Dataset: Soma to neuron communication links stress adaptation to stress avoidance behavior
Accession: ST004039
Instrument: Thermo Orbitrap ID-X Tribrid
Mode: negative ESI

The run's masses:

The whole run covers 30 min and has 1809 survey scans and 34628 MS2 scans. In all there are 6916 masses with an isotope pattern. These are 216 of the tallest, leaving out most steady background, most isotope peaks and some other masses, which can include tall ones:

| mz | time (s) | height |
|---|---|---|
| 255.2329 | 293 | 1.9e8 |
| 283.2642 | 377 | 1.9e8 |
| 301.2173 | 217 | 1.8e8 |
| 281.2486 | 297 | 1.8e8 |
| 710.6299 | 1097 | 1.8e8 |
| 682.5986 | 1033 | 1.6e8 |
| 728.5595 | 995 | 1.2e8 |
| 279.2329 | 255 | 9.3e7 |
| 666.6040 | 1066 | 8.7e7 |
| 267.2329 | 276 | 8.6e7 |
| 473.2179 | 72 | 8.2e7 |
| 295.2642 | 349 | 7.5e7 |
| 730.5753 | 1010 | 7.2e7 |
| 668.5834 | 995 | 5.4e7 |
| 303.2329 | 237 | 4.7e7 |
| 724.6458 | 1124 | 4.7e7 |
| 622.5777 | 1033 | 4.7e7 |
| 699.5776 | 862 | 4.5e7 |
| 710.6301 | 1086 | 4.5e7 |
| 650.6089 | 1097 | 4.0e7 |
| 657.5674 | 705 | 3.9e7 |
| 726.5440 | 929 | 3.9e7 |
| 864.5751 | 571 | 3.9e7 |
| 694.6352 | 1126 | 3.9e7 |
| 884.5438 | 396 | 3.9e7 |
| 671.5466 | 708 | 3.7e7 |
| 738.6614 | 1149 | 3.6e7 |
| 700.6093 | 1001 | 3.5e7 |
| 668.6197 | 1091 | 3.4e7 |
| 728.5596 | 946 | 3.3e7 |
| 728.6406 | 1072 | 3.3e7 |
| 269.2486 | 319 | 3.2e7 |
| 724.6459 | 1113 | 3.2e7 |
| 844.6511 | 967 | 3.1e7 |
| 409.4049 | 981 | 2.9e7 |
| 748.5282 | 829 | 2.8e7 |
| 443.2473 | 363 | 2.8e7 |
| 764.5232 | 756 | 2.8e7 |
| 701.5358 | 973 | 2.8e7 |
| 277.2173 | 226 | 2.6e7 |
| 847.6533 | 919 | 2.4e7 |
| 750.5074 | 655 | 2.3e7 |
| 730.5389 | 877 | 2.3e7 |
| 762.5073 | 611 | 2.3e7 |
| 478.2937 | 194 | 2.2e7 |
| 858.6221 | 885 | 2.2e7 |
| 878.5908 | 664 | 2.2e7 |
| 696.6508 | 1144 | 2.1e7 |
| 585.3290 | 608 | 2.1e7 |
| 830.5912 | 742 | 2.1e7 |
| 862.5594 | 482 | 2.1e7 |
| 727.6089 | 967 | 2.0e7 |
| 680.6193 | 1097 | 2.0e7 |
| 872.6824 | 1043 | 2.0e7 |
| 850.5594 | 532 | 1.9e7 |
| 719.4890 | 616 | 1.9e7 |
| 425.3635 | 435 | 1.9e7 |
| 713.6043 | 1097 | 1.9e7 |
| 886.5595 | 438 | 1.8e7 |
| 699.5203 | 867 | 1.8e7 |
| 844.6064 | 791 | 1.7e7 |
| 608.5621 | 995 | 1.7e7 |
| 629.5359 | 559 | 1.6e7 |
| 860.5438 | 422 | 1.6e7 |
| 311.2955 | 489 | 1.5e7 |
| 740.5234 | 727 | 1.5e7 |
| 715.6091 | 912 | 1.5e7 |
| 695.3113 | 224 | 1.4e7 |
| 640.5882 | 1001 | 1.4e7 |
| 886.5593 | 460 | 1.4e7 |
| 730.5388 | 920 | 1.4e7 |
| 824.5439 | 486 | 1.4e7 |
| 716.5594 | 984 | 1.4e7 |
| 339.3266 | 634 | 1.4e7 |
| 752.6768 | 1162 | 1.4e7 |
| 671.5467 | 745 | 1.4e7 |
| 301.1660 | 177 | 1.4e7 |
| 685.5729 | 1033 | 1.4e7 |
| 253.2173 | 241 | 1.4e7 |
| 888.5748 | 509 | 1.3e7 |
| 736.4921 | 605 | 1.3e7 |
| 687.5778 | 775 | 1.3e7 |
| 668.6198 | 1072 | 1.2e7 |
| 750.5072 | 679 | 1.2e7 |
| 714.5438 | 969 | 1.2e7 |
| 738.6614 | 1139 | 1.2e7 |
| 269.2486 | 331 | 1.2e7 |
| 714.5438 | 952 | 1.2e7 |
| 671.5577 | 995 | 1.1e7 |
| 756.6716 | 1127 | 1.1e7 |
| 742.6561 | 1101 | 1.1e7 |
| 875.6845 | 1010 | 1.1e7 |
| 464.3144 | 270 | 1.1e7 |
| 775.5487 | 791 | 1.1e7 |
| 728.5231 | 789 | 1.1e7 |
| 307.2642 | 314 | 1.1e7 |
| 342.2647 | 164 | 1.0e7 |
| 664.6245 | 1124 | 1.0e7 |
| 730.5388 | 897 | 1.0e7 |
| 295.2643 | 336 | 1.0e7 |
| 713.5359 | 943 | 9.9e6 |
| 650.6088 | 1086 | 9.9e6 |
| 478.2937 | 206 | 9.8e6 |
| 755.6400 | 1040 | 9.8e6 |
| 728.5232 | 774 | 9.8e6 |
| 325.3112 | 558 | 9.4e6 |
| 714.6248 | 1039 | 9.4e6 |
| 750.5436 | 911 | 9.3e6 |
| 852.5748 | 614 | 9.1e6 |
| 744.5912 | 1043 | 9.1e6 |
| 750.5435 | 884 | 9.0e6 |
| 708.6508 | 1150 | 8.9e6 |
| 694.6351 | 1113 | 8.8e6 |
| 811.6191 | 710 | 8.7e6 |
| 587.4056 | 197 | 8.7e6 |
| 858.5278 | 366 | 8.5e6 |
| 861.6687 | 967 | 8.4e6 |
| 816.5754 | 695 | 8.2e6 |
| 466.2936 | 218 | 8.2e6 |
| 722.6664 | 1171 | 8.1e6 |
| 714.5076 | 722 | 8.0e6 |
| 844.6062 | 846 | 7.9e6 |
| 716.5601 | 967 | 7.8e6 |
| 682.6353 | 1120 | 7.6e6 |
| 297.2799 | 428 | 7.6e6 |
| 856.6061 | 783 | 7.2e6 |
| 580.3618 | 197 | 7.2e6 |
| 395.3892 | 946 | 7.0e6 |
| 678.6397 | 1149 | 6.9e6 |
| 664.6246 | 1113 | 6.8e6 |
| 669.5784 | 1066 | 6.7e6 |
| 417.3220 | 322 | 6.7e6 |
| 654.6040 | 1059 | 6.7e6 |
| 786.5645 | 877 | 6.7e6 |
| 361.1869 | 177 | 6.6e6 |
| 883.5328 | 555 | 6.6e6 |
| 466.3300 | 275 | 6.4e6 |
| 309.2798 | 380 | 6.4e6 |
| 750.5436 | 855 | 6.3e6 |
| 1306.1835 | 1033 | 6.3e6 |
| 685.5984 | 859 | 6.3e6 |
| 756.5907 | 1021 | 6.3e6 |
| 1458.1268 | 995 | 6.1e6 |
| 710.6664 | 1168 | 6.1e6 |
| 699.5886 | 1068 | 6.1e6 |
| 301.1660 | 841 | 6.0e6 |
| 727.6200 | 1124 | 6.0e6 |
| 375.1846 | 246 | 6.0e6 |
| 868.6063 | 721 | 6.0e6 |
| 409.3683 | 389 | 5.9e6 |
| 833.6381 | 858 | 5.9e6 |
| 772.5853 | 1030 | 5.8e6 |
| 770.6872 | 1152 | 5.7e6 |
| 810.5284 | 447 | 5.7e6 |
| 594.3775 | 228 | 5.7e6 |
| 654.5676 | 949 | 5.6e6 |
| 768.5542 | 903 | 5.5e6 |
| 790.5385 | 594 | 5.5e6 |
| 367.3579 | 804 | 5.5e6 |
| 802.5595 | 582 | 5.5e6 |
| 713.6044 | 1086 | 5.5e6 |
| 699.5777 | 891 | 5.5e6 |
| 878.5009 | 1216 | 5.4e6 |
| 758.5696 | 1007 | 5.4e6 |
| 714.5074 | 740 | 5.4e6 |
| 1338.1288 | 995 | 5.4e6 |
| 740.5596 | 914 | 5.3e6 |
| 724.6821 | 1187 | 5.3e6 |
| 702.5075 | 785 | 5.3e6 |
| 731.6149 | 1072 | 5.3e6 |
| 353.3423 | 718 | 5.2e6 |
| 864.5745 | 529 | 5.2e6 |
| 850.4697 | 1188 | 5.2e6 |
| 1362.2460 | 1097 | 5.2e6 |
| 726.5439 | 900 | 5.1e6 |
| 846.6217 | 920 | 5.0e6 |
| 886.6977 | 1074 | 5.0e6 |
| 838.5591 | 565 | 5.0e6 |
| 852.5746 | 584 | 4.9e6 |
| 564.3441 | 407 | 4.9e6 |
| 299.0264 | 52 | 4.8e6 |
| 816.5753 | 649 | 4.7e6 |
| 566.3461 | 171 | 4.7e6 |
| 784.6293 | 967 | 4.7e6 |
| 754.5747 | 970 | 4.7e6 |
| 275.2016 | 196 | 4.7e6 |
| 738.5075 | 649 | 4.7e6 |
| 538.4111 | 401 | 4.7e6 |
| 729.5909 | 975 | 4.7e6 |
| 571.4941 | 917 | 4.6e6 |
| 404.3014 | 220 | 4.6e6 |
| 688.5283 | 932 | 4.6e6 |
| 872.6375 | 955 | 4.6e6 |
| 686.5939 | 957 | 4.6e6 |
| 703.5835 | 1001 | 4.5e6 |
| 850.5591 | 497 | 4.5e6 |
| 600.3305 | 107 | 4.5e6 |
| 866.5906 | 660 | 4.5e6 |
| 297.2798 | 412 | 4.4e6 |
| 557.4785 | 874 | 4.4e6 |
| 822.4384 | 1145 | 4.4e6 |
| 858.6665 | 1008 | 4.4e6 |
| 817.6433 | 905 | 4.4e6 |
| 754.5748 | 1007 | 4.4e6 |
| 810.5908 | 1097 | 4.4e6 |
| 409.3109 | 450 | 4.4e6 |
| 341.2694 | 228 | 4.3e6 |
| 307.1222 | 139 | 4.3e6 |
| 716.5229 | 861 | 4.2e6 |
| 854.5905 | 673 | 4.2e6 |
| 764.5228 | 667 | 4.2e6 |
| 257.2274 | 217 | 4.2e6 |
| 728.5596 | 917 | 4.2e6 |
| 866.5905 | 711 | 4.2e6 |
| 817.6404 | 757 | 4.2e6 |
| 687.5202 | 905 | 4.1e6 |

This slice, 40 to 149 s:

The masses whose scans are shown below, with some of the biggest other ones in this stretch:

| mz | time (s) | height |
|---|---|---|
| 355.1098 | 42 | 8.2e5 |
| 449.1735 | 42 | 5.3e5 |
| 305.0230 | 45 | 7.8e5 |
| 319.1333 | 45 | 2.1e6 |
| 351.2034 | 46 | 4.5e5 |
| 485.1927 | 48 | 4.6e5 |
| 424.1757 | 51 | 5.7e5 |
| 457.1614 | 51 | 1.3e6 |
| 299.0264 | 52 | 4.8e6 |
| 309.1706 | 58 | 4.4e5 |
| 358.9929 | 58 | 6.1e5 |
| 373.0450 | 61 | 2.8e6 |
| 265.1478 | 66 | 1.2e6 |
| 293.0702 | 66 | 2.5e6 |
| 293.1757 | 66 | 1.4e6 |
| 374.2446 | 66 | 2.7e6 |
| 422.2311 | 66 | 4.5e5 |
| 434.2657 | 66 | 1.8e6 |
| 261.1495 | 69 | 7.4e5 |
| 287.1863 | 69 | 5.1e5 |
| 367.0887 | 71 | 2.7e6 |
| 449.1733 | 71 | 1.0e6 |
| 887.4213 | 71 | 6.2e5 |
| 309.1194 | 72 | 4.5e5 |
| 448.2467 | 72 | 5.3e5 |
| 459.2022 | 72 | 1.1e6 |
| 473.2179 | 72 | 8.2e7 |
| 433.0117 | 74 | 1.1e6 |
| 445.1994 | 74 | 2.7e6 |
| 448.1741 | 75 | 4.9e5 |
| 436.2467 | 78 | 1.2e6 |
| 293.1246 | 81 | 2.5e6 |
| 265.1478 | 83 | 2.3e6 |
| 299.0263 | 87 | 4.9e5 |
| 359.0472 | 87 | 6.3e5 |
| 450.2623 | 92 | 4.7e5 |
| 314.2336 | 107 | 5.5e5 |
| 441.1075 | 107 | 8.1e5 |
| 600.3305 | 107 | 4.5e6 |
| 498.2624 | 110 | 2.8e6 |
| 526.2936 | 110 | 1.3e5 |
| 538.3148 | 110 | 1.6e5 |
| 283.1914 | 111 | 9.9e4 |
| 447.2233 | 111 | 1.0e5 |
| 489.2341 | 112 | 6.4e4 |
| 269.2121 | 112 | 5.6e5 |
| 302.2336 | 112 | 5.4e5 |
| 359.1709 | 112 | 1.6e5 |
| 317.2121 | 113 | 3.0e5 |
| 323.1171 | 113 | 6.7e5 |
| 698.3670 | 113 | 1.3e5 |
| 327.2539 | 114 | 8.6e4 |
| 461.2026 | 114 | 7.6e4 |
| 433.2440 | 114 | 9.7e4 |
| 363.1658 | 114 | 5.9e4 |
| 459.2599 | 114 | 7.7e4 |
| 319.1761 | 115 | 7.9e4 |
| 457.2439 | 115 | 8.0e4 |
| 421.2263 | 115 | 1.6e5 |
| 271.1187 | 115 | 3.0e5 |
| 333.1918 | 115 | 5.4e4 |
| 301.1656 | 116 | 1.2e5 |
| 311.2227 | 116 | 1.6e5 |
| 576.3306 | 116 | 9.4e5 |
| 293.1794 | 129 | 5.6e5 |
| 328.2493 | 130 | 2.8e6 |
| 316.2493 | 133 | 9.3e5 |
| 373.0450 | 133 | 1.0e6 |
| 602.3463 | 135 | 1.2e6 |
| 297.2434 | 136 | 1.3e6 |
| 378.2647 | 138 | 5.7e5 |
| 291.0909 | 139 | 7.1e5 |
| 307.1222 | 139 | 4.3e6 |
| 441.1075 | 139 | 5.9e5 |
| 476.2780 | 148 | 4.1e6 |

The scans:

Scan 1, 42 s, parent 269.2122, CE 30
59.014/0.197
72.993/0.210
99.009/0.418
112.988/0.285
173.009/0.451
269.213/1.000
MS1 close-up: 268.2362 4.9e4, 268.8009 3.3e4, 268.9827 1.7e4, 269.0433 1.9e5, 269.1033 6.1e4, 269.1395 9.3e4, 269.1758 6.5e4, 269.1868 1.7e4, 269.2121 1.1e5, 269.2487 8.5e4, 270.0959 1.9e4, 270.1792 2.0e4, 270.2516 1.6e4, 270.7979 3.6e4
Ion formula probably C16H29O3-. A better scan would help confirm this. The spectrum may be mixed.

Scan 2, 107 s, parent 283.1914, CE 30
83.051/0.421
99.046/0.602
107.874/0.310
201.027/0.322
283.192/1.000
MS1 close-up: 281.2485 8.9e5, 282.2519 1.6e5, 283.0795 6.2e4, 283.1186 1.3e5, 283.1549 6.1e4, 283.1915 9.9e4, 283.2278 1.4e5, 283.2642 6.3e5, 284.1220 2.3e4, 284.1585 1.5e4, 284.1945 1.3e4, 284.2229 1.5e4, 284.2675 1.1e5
The ion is C16H27O4-.

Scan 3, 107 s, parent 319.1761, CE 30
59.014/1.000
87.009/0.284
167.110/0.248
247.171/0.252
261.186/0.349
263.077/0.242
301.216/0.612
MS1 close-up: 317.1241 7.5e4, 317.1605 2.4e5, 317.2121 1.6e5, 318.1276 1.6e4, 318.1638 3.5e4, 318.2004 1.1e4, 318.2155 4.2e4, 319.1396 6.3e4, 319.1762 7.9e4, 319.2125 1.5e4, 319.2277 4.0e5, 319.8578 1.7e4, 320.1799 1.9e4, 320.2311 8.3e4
Ion formula probably C15H27O7-. A better scan would help confirm this. The spectrum may be mixed.

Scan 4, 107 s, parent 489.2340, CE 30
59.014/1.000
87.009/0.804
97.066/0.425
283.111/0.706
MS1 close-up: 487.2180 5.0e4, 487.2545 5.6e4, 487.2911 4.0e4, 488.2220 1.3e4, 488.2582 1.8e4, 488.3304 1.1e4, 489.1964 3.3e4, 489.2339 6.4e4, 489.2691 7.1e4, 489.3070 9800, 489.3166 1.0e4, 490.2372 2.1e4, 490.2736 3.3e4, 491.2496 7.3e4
Ion formula probably C23H37O11-. This ion alone may not settle the call. The spectrum may be mixed.

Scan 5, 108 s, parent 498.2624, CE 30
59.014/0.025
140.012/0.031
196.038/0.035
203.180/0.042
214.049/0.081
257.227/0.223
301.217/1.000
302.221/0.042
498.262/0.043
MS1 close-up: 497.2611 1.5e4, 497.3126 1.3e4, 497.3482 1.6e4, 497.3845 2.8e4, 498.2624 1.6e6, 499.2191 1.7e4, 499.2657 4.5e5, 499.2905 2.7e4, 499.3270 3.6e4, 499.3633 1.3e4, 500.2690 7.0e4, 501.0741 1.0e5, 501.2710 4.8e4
LPE 20:5, C25H42NO7P, [M-H]-; lysophosphatidylethanolamine by its class-specific fragments.

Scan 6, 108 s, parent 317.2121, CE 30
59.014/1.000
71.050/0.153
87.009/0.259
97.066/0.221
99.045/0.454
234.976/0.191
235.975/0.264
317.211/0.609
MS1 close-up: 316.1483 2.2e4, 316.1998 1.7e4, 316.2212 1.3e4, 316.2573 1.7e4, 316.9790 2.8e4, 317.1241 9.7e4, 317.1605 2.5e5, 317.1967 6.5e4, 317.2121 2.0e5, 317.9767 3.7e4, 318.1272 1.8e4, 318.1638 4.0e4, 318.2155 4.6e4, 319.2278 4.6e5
Ion formula probably C20H29O3-. The spectrum may be mixed.

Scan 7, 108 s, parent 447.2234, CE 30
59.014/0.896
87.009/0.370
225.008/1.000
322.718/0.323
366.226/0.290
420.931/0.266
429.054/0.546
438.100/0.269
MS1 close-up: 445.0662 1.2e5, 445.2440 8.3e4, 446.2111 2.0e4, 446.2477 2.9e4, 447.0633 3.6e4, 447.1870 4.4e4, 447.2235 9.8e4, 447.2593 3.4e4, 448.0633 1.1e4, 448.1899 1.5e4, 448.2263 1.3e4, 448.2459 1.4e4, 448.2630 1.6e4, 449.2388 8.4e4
Ion formula probably C21H35O10-. Some main peaks are unassigned, so the spectrum may be mixed. The spectrum may be mixed.

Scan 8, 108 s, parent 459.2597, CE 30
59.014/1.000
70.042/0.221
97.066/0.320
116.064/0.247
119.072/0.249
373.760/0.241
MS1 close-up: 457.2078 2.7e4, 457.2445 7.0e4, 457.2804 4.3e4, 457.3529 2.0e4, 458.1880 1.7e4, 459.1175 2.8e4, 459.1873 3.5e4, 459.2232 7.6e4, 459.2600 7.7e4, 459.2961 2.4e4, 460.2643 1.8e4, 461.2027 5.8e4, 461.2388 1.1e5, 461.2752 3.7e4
Ion formula probably C23H39O9-. A better scan would help confirm this. The spectrum may be mixed.

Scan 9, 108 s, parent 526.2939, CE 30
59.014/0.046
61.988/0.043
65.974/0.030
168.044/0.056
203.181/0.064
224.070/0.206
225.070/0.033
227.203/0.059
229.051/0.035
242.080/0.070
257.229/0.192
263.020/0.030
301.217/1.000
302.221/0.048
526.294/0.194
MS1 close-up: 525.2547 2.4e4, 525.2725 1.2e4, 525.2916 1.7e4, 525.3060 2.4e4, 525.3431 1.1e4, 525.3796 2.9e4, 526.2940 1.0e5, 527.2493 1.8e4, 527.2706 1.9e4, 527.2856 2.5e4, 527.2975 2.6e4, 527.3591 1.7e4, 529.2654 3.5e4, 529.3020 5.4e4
The ion is C27H45NO7P-. Likely class: Glycerophospholipids.

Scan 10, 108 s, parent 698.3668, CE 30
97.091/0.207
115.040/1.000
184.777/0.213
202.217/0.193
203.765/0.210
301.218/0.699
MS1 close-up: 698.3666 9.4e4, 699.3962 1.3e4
Formula candidates: C35H57NO11P- 0.40.

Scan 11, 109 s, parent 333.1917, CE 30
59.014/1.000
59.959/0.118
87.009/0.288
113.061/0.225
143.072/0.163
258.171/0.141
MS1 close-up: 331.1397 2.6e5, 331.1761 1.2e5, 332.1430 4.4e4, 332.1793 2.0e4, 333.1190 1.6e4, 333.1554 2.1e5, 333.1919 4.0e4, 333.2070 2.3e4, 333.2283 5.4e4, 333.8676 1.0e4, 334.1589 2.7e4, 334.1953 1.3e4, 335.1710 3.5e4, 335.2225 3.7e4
Ion formula probably C16H29O7-. A better scan would help confirm this. The spectrum may be mixed.

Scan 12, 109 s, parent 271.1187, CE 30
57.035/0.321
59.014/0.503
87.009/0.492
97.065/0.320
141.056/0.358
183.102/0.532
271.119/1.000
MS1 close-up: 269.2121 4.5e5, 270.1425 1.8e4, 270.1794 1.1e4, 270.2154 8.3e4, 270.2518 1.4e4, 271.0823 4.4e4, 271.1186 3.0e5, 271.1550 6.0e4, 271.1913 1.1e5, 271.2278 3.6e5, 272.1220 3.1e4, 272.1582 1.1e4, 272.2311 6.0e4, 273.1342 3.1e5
The ion is C13H19O6-.

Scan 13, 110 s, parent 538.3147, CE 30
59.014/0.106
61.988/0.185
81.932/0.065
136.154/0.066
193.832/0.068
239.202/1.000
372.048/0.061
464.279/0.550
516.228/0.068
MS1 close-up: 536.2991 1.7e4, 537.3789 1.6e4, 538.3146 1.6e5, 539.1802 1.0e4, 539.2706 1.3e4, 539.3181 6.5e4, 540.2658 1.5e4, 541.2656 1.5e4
The ion is C25H49NO9P-. Likely class: Glycerophospholipids.

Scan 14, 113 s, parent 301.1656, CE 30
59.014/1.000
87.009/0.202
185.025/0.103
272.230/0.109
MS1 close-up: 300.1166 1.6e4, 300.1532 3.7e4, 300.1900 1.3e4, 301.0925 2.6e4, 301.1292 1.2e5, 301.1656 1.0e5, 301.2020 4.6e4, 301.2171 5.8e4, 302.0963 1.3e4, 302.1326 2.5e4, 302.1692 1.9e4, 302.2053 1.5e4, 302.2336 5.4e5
The ion is C15H25O6-.

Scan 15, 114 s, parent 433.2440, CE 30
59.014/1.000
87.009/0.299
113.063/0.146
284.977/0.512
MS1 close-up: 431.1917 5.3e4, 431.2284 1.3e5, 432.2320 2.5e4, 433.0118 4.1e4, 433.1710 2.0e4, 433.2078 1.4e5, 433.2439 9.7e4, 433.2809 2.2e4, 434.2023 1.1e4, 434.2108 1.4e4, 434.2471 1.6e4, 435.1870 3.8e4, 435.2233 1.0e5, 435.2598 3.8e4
Ion formula probably C21H37O9-. A better scan would help confirm this. The spectrum may be mixed.

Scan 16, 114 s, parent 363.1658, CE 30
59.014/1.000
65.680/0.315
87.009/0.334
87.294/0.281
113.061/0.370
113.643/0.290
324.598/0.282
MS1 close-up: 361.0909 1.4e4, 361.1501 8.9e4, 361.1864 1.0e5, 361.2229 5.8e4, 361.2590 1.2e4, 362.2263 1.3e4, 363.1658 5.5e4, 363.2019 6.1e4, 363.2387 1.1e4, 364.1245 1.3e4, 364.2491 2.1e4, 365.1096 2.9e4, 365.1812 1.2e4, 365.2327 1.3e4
The ion is C16H27O9-. A better scan would help confirm this. The spectrum may be mixed.

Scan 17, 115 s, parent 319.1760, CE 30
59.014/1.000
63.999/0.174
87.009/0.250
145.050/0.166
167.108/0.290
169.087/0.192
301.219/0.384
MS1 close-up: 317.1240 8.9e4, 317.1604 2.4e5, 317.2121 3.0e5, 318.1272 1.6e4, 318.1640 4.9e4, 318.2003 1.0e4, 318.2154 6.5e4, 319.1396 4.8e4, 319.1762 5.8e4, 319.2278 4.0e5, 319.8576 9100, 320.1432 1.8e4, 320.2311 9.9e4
Ion formula probably C15H27O7-. A better scan would help confirm this. The spectrum may be mixed.

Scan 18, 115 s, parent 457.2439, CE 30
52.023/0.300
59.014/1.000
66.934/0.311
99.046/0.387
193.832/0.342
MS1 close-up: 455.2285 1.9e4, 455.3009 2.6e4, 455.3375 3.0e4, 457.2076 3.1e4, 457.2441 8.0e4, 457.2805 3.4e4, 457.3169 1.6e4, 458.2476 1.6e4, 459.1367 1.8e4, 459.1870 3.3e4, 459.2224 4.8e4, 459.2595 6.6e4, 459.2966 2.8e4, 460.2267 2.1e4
Ion formula probably C23H37O9-. The spectrum may be mixed.

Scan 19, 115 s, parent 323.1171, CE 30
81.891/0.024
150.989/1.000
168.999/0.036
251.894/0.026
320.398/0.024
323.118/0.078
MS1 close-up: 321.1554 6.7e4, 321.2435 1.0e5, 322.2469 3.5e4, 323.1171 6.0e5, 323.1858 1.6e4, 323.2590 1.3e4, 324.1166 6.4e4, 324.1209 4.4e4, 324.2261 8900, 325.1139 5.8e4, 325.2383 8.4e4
Formula candidates: C13H23O7S- 0.54. If right, neutral C13H24O7S, [M-H]-.

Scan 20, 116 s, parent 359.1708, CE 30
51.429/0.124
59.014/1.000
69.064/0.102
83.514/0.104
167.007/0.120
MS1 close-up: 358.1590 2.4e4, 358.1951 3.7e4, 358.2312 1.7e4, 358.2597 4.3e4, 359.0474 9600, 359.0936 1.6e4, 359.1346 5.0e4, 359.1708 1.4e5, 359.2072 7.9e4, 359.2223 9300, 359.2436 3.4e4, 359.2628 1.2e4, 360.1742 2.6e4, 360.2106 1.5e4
The ion is C17H27O8-. The spectrum may be mixed.

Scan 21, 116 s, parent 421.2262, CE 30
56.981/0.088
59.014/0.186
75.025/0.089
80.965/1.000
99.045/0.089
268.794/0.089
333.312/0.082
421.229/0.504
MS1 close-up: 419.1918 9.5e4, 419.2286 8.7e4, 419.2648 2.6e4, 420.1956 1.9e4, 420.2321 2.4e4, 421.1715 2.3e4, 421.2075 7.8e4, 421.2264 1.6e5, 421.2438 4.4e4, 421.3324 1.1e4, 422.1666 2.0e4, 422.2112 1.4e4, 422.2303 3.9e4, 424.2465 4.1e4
Tentatively Docusate, CCCCC(CC)COC(=O)CC(C(=O)OCC(CC)CCCC)S(=O)(=O)O (C20H38O7S, [M-H]-). Likely class: Fatty Acyls. A better scan would help confirm this.
Candidates for C20H38O7S [M-H]-, with the chance of each:
- Docusate, CCCCC(CC)COC(=O)CC(C(=O)OCC(CC)CCCC)S(=O)(=O)O, p=0.52
- 1,4-dioctoxy-1,4-dioxobutane-2-sulfonic acid, CCCCCCCCOC(=O)CC(C(=O)OCCCCCCCC)S(=O)(=O)O, p=0.05
- none of these, p=0.43

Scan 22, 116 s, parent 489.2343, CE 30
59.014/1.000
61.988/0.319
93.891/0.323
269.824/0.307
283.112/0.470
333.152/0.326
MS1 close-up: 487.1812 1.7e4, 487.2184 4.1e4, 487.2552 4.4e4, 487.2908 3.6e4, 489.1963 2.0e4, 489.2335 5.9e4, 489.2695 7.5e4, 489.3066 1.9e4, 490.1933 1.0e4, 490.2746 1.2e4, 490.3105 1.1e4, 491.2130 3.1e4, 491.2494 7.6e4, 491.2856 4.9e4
Ion formula probably C23H37O11-. This ion alone may not settle the call. Some main peaks are unassigned, so the spectrum may be mixed. The spectrum may be mixed.

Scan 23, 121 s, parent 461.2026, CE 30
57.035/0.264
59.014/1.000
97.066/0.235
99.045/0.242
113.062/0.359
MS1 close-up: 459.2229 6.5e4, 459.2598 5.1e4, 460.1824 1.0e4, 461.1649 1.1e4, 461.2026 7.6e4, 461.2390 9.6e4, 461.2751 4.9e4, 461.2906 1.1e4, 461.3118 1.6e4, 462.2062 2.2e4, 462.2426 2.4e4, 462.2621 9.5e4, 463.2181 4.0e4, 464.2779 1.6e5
The ion is C21H33O11-.

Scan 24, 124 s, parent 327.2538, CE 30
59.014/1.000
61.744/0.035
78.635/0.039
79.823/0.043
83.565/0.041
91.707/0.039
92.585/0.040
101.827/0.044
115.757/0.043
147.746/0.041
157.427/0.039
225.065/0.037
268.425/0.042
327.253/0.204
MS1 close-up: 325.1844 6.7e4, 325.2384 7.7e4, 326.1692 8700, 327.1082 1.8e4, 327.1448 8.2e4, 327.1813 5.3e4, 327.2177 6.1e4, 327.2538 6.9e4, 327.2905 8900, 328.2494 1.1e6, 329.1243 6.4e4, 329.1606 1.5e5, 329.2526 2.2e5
The ion is C19H35O4-. A better scan would help confirm this. The spectrum may be mixed.

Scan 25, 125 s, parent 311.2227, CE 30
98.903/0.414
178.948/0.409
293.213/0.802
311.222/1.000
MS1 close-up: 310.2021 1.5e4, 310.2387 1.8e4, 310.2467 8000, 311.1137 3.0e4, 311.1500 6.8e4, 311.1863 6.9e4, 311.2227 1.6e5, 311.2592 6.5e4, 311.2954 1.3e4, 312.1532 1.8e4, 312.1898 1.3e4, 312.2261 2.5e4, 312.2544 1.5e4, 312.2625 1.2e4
Precursor loses H2O to 293.213. Ion C18H31O4-, likely [M-H]- of C18H32O4; structure open. The spectrum may be mixed.

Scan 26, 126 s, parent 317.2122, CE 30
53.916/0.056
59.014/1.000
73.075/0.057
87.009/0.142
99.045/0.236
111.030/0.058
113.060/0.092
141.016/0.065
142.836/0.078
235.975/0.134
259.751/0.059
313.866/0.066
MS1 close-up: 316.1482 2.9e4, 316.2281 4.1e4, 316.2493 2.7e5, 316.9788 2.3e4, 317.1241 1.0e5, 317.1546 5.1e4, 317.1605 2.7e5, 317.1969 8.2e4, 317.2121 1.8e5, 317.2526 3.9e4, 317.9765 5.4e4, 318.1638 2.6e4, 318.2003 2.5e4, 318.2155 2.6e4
Ion formula probably C20H29O3-. The spectrum may be mixed.

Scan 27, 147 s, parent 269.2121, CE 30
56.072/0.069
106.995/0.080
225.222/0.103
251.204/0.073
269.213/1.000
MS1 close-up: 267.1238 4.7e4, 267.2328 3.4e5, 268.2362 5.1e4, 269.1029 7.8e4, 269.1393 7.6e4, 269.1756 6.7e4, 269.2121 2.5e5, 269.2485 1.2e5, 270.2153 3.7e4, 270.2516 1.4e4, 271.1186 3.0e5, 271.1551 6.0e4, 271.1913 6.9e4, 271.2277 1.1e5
Precursor loses CO2 to 225.222. Ion C16H29O3-, likely [M-H]- of C16H30O3; structure open. The spectrum may be mixed.

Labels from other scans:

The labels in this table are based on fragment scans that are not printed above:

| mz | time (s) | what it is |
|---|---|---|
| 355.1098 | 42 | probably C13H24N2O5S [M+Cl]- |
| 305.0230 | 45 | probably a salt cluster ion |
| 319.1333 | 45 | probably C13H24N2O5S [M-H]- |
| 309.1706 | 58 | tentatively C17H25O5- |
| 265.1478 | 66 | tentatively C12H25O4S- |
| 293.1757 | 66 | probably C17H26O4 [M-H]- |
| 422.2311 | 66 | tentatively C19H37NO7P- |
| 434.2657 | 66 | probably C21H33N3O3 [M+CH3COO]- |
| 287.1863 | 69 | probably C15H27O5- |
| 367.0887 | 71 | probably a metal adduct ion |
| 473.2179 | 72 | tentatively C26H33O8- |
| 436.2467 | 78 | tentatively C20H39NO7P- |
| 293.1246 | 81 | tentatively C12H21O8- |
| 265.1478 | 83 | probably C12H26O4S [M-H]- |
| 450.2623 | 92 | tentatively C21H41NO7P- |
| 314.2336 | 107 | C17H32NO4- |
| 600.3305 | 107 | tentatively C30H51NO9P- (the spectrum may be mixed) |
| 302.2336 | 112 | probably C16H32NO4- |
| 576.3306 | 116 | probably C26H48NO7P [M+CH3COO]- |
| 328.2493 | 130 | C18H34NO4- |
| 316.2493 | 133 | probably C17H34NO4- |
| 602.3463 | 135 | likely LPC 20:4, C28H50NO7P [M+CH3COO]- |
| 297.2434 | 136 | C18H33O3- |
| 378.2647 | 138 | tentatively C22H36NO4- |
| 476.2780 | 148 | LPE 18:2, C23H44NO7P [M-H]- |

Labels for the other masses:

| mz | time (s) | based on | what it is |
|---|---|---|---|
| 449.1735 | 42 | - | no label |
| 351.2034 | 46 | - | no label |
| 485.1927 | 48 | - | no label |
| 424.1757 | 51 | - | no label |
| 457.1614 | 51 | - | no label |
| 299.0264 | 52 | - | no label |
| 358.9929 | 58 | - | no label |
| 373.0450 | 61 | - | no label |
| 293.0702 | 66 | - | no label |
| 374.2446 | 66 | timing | probably [M-H]- of the molecule that gives 434.2657 (C21H33N3O3) |
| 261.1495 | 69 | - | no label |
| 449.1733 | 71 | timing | probably [M+Cl]- of the molecule that gives 473.2179 (tentatively C24H30O6) |
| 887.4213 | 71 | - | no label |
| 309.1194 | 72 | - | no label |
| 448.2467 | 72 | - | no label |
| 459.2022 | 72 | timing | probably [M+HCOO]- of the molecule that gives 473.2179 (tentatively C24H30O6) |
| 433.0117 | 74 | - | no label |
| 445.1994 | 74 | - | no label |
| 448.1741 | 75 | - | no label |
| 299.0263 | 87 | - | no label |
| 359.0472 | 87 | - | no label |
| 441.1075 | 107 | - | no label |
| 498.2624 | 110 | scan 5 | LPE 20:5, C25H42NO7P [M-H]- |
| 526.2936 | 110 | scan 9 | C27H45NO7P- |
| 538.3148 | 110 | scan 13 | C25H49NO9P- |
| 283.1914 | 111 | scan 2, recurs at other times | C16H27O4- (perhaps background, or a peak's tail) |
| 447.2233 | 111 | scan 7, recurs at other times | tentatively C21H35O10- (the spectrum may be mixed) (perhaps background, or a peak's tail) |
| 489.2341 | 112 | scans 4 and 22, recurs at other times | tentatively C23H37O11- (the spectrum may be mixed) (perhaps background, or a peak's tail) |
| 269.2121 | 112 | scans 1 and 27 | probably C16H30O3 [M-H]- (the spectrum may be mixed) |
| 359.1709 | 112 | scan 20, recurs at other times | C17H27O8- (the spectrum may be mixed) (perhaps background, or a peak's tail) |
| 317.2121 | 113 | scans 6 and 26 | tentatively C20H29O3- (the spectrum may be mixed) |
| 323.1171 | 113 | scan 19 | no label |
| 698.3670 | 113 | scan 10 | no label |
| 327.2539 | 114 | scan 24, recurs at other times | probably C19H35O4- (the spectrum may be mixed) (perhaps background, or a peak's tail) |
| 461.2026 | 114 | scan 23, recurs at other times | C21H33O11- (perhaps background, or a peak's tail) |
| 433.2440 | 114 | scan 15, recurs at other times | tentatively C21H37O9- (the spectrum may be mixed) (perhaps background, or a peak's tail) |
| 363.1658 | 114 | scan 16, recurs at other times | probably C16H27O9- (the spectrum may be mixed) (perhaps background, or a peak's tail) |
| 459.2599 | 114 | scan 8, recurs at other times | tentatively C23H39O9- (the spectrum may be mixed) (perhaps background, or a peak's tail) |
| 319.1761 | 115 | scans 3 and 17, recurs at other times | tentatively C15H27O7- (the spectrum may be mixed) (perhaps background, or a peak's tail) |
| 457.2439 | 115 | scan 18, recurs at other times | tentatively C23H37O9- (the spectrum may be mixed) (perhaps background, or a peak's tail) |
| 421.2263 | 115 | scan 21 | tentatively Docusate, C20H38O7S [M-H]-, usually a lab contaminant |
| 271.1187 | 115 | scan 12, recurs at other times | C13H19O6- (perhaps background, or a peak's tail) |
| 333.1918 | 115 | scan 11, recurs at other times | tentatively C16H29O7- (the spectrum may be mixed) (perhaps background, or a peak's tail) |
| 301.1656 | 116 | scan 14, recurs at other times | C15H25O6- (perhaps background, or a peak's tail) |
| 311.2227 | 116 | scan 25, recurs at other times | probably C18H32O4 [M-H]- (the spectrum may be mixed) (perhaps background, or a peak's tail) |
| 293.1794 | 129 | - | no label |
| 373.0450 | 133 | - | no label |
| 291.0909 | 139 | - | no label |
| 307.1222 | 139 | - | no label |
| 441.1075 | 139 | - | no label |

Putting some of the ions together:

- At 66 s, 2 masses probably come from one molecule, C21H33N3O3: 434.2657 [M+CH3COO]- and 374.2446 [M-H]-.
- At 72 s, 3 masses probably come from one molecule, C24H30O6: 473.2179 [M+CH3COO]-, 459.2022 [M+HCOO]- and 449.1733 [M+Cl]-.